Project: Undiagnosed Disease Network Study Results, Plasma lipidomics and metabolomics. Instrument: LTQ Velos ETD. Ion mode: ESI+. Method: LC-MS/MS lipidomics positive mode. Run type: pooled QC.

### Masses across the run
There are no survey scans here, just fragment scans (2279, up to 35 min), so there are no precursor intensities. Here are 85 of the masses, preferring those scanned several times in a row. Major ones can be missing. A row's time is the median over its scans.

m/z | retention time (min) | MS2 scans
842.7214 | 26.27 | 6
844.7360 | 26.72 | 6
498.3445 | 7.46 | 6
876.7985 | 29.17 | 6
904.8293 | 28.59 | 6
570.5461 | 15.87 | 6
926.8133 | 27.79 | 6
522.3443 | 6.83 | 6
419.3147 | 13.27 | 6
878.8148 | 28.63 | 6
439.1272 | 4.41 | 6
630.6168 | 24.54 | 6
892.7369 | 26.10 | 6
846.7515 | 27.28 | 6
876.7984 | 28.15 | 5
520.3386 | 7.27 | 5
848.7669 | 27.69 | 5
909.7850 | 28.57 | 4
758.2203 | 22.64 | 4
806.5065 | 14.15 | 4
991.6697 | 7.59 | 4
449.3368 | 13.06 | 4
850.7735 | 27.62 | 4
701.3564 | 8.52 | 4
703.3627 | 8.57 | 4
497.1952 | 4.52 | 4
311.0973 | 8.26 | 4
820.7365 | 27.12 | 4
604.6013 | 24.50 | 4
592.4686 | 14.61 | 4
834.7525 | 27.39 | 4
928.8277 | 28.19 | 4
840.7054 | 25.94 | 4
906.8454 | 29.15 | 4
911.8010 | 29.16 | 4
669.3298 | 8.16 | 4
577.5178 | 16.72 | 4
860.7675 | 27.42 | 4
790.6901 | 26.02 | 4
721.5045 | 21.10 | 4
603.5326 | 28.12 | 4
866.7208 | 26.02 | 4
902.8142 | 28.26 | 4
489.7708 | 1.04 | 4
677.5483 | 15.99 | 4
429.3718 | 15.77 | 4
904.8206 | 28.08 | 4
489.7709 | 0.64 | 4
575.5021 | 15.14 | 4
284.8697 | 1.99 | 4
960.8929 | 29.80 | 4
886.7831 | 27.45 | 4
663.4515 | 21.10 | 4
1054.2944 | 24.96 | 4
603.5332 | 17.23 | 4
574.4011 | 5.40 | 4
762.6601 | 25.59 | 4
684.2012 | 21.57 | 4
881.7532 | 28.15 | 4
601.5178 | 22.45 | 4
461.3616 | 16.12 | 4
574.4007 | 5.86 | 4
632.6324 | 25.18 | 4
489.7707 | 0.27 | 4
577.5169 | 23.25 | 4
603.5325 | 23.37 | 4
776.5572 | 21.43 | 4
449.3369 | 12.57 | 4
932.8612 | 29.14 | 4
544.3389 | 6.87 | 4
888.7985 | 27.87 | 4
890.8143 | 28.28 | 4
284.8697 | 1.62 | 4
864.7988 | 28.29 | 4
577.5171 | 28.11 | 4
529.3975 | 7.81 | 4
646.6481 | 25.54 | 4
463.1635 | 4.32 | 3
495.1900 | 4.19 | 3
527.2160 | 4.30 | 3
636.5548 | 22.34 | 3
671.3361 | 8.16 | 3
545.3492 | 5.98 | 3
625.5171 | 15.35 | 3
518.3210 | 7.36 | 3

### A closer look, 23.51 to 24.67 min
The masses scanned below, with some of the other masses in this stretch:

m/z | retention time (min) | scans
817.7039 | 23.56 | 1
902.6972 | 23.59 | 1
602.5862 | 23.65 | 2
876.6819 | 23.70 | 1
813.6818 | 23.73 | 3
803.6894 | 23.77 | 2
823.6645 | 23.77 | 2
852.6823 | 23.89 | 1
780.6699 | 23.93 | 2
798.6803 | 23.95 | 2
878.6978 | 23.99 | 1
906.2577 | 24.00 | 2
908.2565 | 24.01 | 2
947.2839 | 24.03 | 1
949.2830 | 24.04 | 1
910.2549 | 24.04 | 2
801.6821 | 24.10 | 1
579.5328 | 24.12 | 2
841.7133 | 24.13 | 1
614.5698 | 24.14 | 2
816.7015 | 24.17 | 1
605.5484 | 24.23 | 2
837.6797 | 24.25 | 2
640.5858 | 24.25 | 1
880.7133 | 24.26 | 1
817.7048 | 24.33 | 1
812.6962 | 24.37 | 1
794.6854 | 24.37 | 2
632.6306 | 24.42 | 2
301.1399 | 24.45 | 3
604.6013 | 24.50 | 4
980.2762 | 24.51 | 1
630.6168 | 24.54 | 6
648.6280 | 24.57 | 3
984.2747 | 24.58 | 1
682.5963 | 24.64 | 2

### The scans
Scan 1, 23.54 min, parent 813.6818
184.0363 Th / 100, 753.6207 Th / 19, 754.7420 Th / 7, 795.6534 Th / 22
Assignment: Tentatively the lipid SM 42:2;O2 (C47H93N2O6P, [M+H]+).
Peaks: 184.0363 C4H11NO5P+

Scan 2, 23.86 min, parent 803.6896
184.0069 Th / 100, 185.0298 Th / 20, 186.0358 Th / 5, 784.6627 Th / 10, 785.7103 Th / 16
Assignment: Tentative composition C46H94N2O6P+. What was isolated is the M+2 isotope of that ion.

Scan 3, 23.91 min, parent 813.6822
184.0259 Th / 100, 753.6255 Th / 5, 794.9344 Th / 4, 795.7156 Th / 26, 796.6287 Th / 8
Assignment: Tentative composition C47H94N2O6P+. This scan alone may not settle the call.

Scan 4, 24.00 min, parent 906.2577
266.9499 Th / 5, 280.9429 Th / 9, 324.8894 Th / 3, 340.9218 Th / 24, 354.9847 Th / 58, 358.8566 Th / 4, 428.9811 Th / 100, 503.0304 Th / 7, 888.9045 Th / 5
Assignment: Reads as siloxane background ion. This scan alone may not settle the call.

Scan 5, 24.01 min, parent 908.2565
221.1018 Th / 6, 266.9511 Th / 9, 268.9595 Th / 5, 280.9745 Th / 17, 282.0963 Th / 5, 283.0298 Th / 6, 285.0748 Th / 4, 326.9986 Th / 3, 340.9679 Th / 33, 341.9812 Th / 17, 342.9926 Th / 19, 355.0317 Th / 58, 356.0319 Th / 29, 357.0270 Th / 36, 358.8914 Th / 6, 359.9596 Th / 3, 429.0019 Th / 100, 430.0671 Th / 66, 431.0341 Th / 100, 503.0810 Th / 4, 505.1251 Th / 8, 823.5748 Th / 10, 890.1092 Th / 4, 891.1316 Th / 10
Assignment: Reads as siloxane background ion. This scan alone may not settle the call.

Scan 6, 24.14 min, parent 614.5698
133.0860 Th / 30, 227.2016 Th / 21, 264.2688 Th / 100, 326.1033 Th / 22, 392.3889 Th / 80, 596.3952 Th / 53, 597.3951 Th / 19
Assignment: Tentative composition C37H76NO5+. This scan alone may not settle the call.

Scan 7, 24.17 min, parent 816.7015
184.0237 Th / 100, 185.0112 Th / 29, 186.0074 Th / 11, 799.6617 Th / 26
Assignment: Tentative composition C47H96N2O6P+. What was isolated is the M+1 isotope of that ion.

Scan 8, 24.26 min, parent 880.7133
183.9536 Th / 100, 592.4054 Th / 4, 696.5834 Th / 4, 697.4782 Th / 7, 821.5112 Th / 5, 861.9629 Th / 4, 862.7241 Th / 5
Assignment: Tentative composition C52H99NO7P+. This scan alone may not settle the call. Some main peaks are unassigned, so the spectrum may be mixed.

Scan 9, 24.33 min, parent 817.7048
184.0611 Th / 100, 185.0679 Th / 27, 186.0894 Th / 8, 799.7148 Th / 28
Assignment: Tentative composition C47H96N2O6P+. What was isolated is the M+2 isotope of that ion.

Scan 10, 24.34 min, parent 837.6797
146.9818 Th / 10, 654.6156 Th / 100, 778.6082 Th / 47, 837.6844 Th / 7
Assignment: Probably SM 42:1;O2, C47H95N2O6P, as [M+Na]+.
Peaks: 146.9818 C2H5NaO4P+ | 778.6082 C44H86NNaO6P+ (C3H9N lost) | 837.6844 C47H95N2NaO6P+ (precursor)

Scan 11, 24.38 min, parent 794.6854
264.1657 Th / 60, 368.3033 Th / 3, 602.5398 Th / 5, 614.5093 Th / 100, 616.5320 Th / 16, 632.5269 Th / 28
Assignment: Ion formula C48H92NO7+; adduct and structure open. This scan alone may not settle the call.

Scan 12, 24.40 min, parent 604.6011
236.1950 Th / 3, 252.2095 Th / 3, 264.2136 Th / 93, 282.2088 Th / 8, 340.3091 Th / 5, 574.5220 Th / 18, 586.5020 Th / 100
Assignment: Tentative composition C40H78NO2+. This scan alone may not settle the call. Some main peaks are unassigned, so the spectrum may be mixed.

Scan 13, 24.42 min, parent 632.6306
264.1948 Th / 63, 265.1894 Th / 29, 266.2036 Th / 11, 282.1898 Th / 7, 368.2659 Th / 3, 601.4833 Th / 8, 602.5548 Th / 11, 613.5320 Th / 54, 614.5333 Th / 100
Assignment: Ion formula C42H82NO2+; adduct and structure open. This scan alone may not settle the call. Some main peaks are unassigned, so the spectrum may be mixed.

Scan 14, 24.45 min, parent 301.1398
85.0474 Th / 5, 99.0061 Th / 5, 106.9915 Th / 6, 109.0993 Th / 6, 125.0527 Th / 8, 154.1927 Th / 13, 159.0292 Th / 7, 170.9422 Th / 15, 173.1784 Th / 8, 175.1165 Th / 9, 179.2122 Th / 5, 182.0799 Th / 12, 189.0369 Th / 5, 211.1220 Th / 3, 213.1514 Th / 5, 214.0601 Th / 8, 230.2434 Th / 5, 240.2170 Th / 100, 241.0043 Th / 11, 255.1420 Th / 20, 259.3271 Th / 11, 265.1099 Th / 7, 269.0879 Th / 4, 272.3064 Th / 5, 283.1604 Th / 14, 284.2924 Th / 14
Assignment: Ion formula C16H22NaO4+; adduct and structure open. Another ion of the same compound would help confirm this.

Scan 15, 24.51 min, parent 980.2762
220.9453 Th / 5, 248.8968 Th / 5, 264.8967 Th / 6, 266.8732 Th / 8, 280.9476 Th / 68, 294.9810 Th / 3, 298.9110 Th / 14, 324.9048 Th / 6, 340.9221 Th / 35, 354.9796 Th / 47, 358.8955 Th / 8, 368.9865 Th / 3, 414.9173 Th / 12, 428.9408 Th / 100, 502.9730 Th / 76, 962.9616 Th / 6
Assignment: Likely formula C45H51NO22 ([M+Na]+, ion C45H51NNaO22+). This scan alone may not settle the call.

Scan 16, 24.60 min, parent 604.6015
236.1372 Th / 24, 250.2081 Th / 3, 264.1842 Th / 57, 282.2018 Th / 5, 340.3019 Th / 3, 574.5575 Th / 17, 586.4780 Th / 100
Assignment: Ion formula C40H78NO2+; adduct and structure open. This scan alone may not settle the call. Some main peaks are unassigned, so the spectrum may be mixed.

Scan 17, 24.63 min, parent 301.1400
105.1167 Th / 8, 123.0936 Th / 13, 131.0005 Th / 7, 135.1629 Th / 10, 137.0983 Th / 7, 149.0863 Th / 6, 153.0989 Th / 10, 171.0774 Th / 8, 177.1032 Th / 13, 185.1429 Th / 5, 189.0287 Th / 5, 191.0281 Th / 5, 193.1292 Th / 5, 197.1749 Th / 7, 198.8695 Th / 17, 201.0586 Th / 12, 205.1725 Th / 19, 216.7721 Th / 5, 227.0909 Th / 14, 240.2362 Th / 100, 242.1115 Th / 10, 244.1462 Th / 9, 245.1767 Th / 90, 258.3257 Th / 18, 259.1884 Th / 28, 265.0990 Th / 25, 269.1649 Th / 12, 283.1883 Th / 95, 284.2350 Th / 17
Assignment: Tentative composition C16H22NaO4+. This scan alone may not settle the call.

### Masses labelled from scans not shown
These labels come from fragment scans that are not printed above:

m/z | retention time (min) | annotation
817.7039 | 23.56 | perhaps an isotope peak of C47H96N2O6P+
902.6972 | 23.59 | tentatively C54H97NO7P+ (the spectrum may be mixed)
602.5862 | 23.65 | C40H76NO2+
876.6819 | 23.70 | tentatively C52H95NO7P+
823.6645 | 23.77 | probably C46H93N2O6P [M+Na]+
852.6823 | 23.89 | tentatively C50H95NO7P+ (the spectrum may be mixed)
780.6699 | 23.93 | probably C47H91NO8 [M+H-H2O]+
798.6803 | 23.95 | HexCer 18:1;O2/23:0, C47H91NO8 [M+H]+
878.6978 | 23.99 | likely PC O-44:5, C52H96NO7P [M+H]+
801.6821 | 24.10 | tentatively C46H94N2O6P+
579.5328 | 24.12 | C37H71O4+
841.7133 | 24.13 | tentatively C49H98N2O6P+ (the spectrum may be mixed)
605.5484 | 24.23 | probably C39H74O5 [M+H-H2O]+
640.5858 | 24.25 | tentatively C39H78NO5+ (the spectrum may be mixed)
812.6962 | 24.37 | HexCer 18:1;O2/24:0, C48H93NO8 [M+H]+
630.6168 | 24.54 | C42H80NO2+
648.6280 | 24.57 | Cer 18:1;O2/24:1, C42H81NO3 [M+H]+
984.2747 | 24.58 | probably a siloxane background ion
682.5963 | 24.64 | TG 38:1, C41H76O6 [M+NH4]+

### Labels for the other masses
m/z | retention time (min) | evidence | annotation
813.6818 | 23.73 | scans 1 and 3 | tentatively SM 42:2;O2, C47H93N2O6P [M+H]+
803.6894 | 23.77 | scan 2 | perhaps an isotope peak of C46H94N2O6P+
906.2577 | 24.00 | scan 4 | probably a siloxane background ion
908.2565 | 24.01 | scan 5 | probably a siloxane background ion
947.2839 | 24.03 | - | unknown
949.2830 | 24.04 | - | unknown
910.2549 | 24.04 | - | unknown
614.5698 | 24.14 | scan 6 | tentatively C37H76NO5+
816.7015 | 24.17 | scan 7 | perhaps an isotope peak of C47H96N2O6P+
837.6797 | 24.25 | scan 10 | likely SM 42:1;O2, C47H95N2O6P [M+Na]+
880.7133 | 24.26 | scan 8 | tentatively C52H99NO7P+ (the spectrum may be mixed)
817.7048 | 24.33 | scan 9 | perhaps an isotope peak of C47H96N2O6P+
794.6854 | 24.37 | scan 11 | probably C48H92NO7+
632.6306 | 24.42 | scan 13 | probably C42H82NO2+ (the spectrum may be mixed)
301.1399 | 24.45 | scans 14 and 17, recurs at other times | probably C16H22NaO4+ (perhaps background, or a peak's tail)
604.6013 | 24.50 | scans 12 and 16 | tentatively C40H78NO2+ (the spectrum may be mixed)
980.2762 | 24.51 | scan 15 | probably C45H51NO22 [M+Na]+